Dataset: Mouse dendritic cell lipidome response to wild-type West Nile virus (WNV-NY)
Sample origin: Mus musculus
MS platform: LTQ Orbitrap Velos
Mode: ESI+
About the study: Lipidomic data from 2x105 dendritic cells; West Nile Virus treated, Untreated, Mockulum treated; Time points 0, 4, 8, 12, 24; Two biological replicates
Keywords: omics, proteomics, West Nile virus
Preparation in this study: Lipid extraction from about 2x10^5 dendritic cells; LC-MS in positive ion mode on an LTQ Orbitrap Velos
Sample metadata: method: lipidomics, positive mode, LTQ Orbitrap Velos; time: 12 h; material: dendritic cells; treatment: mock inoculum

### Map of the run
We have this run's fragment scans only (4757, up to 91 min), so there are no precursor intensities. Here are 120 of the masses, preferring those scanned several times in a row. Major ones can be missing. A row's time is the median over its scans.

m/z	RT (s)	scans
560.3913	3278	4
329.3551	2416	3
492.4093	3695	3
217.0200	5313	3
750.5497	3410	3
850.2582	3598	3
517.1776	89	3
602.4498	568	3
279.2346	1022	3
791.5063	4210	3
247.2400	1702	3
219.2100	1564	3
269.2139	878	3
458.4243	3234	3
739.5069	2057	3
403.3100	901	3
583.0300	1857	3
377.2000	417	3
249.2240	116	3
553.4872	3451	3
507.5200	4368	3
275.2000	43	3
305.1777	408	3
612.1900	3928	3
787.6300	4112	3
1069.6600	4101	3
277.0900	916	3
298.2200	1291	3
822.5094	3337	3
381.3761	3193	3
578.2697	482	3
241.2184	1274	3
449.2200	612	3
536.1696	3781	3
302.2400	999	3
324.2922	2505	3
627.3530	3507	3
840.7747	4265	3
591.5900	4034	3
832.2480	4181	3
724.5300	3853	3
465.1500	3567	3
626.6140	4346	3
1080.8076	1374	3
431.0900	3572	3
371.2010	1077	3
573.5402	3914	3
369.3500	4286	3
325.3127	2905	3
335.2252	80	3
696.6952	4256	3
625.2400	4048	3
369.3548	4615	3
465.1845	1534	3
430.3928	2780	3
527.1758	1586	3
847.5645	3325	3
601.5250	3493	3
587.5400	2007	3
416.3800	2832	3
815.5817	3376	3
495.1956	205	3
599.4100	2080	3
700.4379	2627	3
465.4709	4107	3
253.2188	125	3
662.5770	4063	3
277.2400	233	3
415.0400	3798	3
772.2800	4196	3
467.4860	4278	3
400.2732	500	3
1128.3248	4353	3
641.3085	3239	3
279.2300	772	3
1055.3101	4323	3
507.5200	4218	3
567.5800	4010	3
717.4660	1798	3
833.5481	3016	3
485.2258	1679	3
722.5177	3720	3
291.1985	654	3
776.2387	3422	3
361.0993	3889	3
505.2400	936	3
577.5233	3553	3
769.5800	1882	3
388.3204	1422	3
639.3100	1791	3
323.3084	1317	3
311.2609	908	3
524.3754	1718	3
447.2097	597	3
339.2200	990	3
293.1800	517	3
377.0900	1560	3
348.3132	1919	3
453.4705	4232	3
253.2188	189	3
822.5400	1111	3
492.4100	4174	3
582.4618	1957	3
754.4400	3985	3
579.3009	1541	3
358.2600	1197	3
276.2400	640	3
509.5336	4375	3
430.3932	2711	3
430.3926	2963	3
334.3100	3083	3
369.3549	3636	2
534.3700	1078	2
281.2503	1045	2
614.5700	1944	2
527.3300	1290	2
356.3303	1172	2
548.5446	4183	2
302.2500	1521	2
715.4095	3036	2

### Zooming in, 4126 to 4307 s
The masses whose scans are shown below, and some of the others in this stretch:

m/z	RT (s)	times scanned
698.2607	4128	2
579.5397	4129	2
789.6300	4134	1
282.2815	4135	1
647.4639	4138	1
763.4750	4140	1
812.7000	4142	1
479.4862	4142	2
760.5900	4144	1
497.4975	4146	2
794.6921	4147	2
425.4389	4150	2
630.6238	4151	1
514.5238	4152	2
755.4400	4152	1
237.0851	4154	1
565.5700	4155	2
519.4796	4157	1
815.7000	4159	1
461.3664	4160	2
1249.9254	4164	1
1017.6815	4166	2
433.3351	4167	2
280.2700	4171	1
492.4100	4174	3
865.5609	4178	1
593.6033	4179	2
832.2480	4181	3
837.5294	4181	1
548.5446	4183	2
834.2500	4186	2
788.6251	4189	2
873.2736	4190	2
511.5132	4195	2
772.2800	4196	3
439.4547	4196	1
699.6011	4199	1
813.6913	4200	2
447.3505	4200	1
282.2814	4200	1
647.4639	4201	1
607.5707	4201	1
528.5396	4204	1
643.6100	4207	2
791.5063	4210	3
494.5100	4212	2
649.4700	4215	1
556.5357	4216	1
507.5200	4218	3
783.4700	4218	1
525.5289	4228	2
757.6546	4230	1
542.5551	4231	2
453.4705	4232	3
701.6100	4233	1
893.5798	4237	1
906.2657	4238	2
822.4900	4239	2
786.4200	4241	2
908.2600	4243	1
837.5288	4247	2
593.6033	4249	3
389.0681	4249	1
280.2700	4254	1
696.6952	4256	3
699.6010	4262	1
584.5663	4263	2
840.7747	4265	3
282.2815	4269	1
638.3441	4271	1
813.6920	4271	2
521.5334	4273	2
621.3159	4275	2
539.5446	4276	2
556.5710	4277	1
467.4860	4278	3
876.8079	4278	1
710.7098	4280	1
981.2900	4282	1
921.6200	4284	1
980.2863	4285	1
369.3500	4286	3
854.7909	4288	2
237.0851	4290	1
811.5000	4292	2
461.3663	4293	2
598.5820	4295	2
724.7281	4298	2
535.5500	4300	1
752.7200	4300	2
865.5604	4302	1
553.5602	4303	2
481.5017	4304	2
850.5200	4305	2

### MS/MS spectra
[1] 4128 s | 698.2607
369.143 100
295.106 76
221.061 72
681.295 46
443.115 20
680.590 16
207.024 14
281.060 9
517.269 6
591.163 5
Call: Reads as siloxane background ion. A better scan would help confirm this. Estimated probability 0.93.

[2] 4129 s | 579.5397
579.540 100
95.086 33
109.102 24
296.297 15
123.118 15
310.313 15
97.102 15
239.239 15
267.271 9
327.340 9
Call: Tentative composition C37H71O4+.
Annotated peaks:
- 579.540 C37H71O4+ (precursor)
- 267.271 C18H35O+
- 239.239 C16H31O+
- 123.118 C9H15+
- 109.102 C8H13+
- 97.102 C7H13+
- 95.086 C7H11+

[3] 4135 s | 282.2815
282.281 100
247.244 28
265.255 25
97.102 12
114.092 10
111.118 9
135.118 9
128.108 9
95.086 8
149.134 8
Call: Tentatively the lipid FA 18:1 amide (C18H35NO, [M+H]+). Estimated probability 0.53.
Annotated peaks:
- 282.281 C18H36NO+ (precursor)
- 265.255 C18H33O+
- 247.244 C18H31+
- 149.134 C11H17+
- 135.118 C10H15+
- 128.108 C7H14NO+
- 114.092 C6H12NO+
- 111.118 C8H15+
- 97.102 C7H13+
- 95.086 C7H11+

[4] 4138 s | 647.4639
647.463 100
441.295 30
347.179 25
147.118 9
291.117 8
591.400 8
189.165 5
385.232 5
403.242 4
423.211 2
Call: [M+H]+ of C42H63O3P; a weak lead is Irgafos 168, CC(C)(C)c1ccc(OP(Oc2ccc(C(C)(C)C)cc2C(C)(C)C)Oc2ccc(C(C)(C)C)cc2C(C)(C)C)c(C(C)(C)C)c1 or something close to it. Estimated probability 0.61.
Candidates for C42H63O3P [M+H]+, with the chance of each:
- Irgafos 168, CC(C)(C)c1ccc(OP(Oc2ccc(C(C)(C)C)cc2C(C)(C)C)Oc2ccc(C(C)(C)C)cc2C(C)(C)C)c(C(C)(C)C)c1 (0.32)
- tris(3,5-ditert-butylphenyl) phosphite, CC(C)(C)c1cc(OP(Oc2cc(C(C)(C)C)cc(C(C)(C)C)c2)Oc2cc(C(C)(C)C)cc(C(C)(C)C)c2)cc(C(C)(C)C)c1 (0.04)
- other (0.64)
Annotated peaks:
- 647.463 C42H64O3P+ (precursor)
- 591.400 C38H56O3P+
- 423.211 C26H32O3P+
- 403.242 C24H36O3P+
- 347.179 C20H28O3P+
- 291.117 C16H20O3P+
- 189.165 C14H21+
- 147.118 C11H15+

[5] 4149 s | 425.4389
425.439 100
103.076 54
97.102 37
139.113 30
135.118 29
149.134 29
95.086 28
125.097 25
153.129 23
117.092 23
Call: [M+H]+ of C28H56O2; a weak lead is methyl heptacosanoate, CCCCCCCCCCCCCCCCCCCCCCCCCCC(=O)OC or something close to it. Estimated probability 0.50.
Candidates for C28H56O2 [M+H]+, with the chance of each:
- methyl heptacosanoate, CCCCCCCCCCCCCCCCCCCCCCCCCCC(=O)OC (0.21)
- ethyl hexacosanoate, CCCCCCCCCCCCCCCCCCCCCCCCCC(=O)OCC (0.04)
- octacosanoate, CCCCCCCCCCCCCCCCCCCCCCCCCCCC(=O)O (0.03)
- other (0.72)
Annotated peaks:
- 425.439 C28H57O2+ (precursor)
- 153.129 C10H17O+
- 149.134 C11H17+
- 139.113 C9H15O+
- 135.118 C10H15+
- 125.097 C8H13O+
- 117.092 C6H13O2+
- 103.076 C5H11O2+
- 97.102 C7H13+
- 95.086 C7H11+

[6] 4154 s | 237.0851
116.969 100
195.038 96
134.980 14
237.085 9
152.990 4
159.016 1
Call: Likely calcium adduct ion: CaC8H21O3S+. Estimated probability 0.93.

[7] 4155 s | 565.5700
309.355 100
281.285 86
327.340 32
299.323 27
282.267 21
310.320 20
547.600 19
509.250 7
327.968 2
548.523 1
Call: [M+H]+ of C36H72N2O2; a weak lead is N-[2-(hexadecanoylamino)ethyl]octadecanamide, CCCCCCCCCCCCCCCCCC(=O)NCCNC(=O)CCCCCCCCCCCCCCC or something close to it. A better scan would help confirm this. Estimated probability 0.69.
Annotated peaks:
- 327.340 C20H43N2O+
- 309.355 C22H45+
- 281.285 C19H37O+

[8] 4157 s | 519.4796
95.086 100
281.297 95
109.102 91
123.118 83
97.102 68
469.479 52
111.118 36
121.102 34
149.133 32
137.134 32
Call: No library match. No confident formula. By mass alone: 149.133 C11H17+, 137.134 C10H17+, 123.118 C9H15+, 121.102 C9H13+, 111.118 C8H15+, 109.102 C8H13+, 97.102 C7H13+, 95.086 C7H11+.

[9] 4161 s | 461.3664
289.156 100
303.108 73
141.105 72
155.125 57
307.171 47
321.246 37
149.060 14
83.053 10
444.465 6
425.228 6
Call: Tentative composition C29H49O4+. Some main peaks are unassigned, so the spectrum may be mixed.

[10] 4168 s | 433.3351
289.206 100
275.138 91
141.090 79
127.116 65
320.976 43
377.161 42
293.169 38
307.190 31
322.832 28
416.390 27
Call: Tentative composition C27H45O4+. Some main peaks are unassigned, so the spectrum may be mixed.

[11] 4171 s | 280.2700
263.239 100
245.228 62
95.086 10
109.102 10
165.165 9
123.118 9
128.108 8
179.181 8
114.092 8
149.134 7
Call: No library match. No confident formula.

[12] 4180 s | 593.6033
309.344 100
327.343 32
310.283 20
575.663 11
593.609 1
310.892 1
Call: Composition C38H77N2O2+; not identified further. A better scan would help confirm this. Some main peaks are unassigned, so the spectrum may be mixed.

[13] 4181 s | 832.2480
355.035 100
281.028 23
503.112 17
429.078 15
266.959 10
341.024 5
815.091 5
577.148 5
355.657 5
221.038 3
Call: Reads as siloxane background ion. A better scan would help confirm this. Estimated probability 0.93.

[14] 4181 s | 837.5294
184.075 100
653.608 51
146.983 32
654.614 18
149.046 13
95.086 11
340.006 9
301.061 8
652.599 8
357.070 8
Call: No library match. No confident formula. By mass alone: 149.046 C5H9O5+, 95.086 C7H11+.

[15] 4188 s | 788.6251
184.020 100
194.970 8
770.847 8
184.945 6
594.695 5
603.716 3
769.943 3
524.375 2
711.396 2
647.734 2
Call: Tentative composition C44H87NO8P+. A better scan would help confirm this.

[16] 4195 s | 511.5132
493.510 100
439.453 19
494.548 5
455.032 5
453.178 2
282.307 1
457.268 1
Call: Tentative composition C33H67O3+.

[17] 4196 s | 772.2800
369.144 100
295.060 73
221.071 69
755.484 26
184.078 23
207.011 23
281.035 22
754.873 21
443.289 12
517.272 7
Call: Reads as siloxane background ion. A better scan would help confirm this. Estimated probability 0.93.

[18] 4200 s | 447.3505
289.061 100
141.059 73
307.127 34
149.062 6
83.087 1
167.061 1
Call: Tentative composition C28H47O4+. Some main peaks are unassigned, so the spectrum may be mixed.

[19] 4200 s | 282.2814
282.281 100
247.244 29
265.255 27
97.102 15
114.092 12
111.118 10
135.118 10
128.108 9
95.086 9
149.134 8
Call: Tentatively the lipid FA 18:1 amide (C18H35NO, [M+H]+). Estimated probability 0.53.
Annotated peaks:
- 282.281 C18H36NO+ (precursor)
- 265.255 C18H33O+
- 247.244 C18H31+
- 149.134 C11H17+
- 135.118 C10H15+
- 128.108 C7H14NO+
- 114.092 C6H12NO+
- 111.118 C8H15+
- 97.102 C7H13+
- 95.086 C7H11+

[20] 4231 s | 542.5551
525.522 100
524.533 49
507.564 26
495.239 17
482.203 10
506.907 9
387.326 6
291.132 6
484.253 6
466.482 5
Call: Tentative composition C34H72NO3+.

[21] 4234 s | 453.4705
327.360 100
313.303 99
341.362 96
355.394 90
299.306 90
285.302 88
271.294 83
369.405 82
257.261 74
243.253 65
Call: Tentative composition C30H61O2+. Some main peaks are unassigned, so the spectrum may be mixed.

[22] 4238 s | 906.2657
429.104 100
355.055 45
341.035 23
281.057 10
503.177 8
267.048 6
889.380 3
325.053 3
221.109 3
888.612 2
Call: Reads as siloxane background ion. A better scan would help confirm this. Estimated probability 0.93.

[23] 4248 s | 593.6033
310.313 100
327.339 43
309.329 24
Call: [M+H]+ of C38H76N2O2; probably CCCCCCCCCCCCCCCCCC(=O)NCCNC(=O)CCCCCCCCCCCCCCCCC or a near isomer. Estimated probability 0.75. Likely class: Fatty Acyls.
Annotated peaks:
- 327.339 C20H43N2O+
- 310.313 C20H40NO+
- 309.329 C20H41N2+

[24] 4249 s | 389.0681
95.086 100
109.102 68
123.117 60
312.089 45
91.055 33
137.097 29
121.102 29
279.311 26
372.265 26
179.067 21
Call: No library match. No confident formula. By mass alone: 123.117 C9H15+, 121.102 C9H13+, 109.102 C8H13+, 95.086 C7H11+, 91.055 C7H7+. Possible markers: 91.055 (benzyl or tropylium).

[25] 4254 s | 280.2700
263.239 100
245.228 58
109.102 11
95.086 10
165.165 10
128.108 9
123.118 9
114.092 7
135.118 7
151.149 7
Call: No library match. No confident formula.

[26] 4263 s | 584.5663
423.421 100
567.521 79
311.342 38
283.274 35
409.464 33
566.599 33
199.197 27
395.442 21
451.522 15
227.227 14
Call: Tentative composition C36H74NO4+.

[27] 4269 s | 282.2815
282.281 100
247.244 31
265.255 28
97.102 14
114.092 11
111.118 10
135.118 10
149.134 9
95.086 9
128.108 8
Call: Tentatively the lipid FA 18:1 amide (C18H35NO, [M+H]+). Estimated probability 0.53.
Annotated peaks:
- 282.281 C18H36NO+ (precursor)
- 265.255 C18H33O+
- 247.244 C18H31+
- 149.134 C11H17+
- 135.118 C10H15+
- 128.108 C7H14NO+
- 114.092 C6H12NO+
- 111.118 C8H15+
- 97.102 C7H13+
- 95.086 C7H11+

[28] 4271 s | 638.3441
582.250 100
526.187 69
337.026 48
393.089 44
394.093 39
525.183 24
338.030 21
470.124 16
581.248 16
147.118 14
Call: Tentative composition C33H54NO7P2+. Another ion of the same compound would help confirm this. Some main peaks are unassigned, so the spectrum may be mixed.

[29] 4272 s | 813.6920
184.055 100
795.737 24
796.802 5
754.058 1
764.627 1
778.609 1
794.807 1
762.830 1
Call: Tentative composition C47H94N2O6P+. A better scan would help confirm this. Some main peaks are unassigned, so the spectrum may be mixed.

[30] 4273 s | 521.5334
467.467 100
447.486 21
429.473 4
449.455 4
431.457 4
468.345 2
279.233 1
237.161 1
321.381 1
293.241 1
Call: Tentative composition C35H69O2+. Another ion of the same compound would help confirm this. Some main peaks are unassigned, so the spectrum may be mixed.

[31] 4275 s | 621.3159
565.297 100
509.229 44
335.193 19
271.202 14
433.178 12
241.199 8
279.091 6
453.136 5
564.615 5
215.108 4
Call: Composition C33H51O7P2+; not identified further. A better scan would help confirm this. Some main peaks are unassigned, so the spectrum may be mixed.

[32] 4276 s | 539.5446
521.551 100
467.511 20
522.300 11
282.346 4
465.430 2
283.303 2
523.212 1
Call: Tentative composition C35H71O3+. A better scan would help confirm this. Some main peaks are unassigned, so the spectrum may be mixed.

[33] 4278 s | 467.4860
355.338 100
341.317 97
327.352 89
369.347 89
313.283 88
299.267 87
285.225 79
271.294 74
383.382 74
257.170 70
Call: Tentative composition C31H63O2+. A better scan would help confirm this. Some main peaks are unassigned, so the spectrum may be mixed.

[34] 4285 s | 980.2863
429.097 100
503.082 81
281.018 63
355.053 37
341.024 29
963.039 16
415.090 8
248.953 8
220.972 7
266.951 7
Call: Reads as siloxane background ion. A better scan would help confirm this. Estimated probability 0.93.

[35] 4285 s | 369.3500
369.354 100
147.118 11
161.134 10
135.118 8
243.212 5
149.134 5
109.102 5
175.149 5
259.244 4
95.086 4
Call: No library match. Formula candidates: C22H45N2O2+, score 0.15. By mass alone: 161.134 C12H17+, 149.134 C11H17+, 147.118 C11H15+, 135.118 C10H15+, 109.102 C8H13+, 95.086 C7H11+.

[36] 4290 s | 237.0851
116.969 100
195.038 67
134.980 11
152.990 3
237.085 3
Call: Likely calcium adduct ion: CaC8H21O3S+. Estimated probability 0.93.

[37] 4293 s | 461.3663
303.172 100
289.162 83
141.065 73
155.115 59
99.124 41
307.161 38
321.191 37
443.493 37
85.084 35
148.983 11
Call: Composition C29H49O4+; not identified further. A better scan would help confirm this. Some main peaks are unassigned, so the spectrum may be mixed.

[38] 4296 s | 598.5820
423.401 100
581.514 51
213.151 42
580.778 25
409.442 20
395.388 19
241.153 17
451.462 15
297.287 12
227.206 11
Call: Tentative composition C37H76NO4+. Some main peaks are unassigned, so the spectrum may be mixed.

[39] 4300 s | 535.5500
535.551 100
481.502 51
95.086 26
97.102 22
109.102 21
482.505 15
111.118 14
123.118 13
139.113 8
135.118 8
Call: Tentative composition C36H71O2+. A better scan would help confirm this. Estimated probability 0.82.
Candidates for C36H70O2 [M+H]+, with the chance of each:
- octadecyl octadec-10-enoate, CCCCCCCC=CCCCCCCCCC(=O)OCCCCCCCCCCCCCCCCCC (0.04)
- tetradecyl (Z)-docos-13-enoate, CCCCCCCCC=CCCCCCCCCCCCC(=O)OCCCCCCCCCCCCCC (0.03)
- [(Z)-docos-13-enyl] tetradecanoate, CCCCCCCCC=CCCCCCCCCCCCCOC(=O)CCCCCCCCCCCCC (0.03)
- other (0.90)
Annotated peaks:
- 535.551 C36H71O2+ (precursor)
- 481.502 C32H65O2+
- 139.113 C9H15O+
- 135.118 C10H15+
- 123.118 C9H15+
- 111.118 C8H15+
- 109.102 C8H13+
- 97.102 C7H13+
- 95.086 C7H11+

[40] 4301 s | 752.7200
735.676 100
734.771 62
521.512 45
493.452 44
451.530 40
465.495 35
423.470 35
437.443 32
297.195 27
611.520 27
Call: Tentative composition C47H94NO5+.

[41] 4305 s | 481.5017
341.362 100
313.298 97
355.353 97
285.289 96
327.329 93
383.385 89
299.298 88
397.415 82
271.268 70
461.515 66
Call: Tentative composition C32H65O2+. A better scan would help confirm this. Some main peaks are unassigned, so the spectrum may be mixed.

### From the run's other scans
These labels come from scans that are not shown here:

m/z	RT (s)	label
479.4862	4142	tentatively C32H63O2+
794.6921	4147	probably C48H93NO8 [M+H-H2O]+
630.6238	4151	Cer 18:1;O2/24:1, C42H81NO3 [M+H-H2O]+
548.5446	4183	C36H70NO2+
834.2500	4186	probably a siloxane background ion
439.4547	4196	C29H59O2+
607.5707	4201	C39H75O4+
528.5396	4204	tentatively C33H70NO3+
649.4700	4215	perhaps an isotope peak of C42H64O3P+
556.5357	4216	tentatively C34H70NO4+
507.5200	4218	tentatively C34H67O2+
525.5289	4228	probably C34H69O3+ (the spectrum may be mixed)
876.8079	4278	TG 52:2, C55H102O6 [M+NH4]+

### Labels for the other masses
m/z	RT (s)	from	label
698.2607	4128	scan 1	probably a siloxane background ion
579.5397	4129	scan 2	tentatively C37H71O4+
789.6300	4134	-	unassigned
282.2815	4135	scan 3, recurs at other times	tentatively FA 18:1 amide, C18H35NO [M+H]+, usually a lab contaminant (perhaps background, or a peak's tail)
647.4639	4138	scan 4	tentatively Irgafos 168 or an isomer, C42H63O3P [M+H]+, usually a lab contaminant
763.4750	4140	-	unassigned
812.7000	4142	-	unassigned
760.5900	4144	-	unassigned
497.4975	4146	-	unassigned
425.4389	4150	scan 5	tentatively methyl heptacosanoate or an isomer, C28H56O2 [M+H]+
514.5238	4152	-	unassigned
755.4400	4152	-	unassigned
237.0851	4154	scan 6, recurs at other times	probably a calcium adduct ion (perhaps background, or a peak's tail)
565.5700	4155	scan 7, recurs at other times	tentatively N-[2-(hexadecanoylamino)ethyl]octadecanamide or an isomer, C36H72N2O2 [M+H]+, usually a lab contaminant (perhaps background, or a peak's tail)
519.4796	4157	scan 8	unassigned
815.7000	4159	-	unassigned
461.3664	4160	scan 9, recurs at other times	tentatively C29H49O4+ (the spectrum may be mixed) (perhaps background, or a peak's tail)
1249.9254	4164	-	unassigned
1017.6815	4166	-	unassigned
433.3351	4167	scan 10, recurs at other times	tentatively C27H45O4+ (the spectrum may be mixed) (perhaps background, or a peak's tail)
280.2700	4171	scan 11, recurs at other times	unassigned (perhaps background, or a peak's tail)
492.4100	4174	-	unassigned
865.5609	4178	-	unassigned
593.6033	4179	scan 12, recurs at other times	probably C38H77N2O2+ (the spectrum may be mixed) (perhaps background, or a peak's tail)
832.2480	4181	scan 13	probably a siloxane background ion
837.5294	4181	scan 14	unassigned
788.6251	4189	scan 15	tentatively C44H87NO8P+
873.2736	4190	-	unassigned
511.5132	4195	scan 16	tentatively C33H67O3+
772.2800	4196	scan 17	probably a siloxane background ion
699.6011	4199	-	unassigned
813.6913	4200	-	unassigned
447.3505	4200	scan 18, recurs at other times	tentatively C28H47O4+ (the spectrum may be mixed) (perhaps background, or a peak's tail)
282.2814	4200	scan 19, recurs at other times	tentatively FA 18:1 amide, C18H35NO [M+H]+, usually a lab contaminant (perhaps background, or a peak's tail)
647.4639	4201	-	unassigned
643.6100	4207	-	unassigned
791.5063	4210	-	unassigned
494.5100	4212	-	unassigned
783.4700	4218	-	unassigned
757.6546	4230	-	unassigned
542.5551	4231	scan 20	tentatively C34H72NO3+
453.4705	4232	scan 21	tentatively C30H61O2+ (the spectrum may be mixed)
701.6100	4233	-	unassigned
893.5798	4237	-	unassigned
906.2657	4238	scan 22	probably a siloxane background ion
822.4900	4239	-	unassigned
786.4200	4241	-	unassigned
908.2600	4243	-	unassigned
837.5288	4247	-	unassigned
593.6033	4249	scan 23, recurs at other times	likely CCCCCCCCCCCCCCCCCC(=O)NCCNC(=O)CCCCCCCCCCCCCCCCC or an isomer, C38H76N2O2 [M+H]+, usually a lab contaminant (perhaps background, or a peak's tail)
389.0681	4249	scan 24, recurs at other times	unassigned (perhaps background, or a peak's tail)
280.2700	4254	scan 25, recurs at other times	unassigned (perhaps background, or a peak's tail)
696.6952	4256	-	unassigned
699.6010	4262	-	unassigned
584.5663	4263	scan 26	tentatively C36H74NO4+
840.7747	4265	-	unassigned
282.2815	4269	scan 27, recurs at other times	tentatively FA 18:1 amide, C18H35NO [M+H]+, usually a lab contaminant (perhaps background, or a peak's tail)
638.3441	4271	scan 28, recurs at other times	tentatively C33H54NO7P2+ (the spectrum may be mixed) (perhaps background, or a peak's tail)
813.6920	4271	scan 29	tentatively C47H94N2O6P+ (the spectrum may be mixed)
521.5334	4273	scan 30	tentatively C35H69O2+ (the spectrum may be mixed)
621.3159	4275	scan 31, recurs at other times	probably C33H51O7P2+ (the spectrum may be mixed) (perhaps background, or a peak's tail)
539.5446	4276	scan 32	tentatively C35H71O3+ (the spectrum may be mixed)
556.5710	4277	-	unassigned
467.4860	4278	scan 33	tentatively C31H63O2+ (the spectrum may be mixed)
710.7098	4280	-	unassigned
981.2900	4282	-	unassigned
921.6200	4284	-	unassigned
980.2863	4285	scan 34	probably a siloxane background ion
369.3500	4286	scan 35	unassigned
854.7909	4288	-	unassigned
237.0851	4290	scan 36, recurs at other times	probably a calcium adduct ion (perhaps background, or a peak's tail)
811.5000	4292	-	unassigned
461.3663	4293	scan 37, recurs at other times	probably C29H49O4+ (the spectrum may be mixed) (perhaps background, or a peak's tail)
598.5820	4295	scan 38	tentatively C37H76NO4+ (the spectrum may be mixed)
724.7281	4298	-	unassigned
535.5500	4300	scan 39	tentatively C36H71O2+
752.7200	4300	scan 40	tentatively C47H94NO5+
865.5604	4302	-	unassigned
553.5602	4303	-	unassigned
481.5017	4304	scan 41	tentatively C32H65O2+ (the spectrum may be mixed)
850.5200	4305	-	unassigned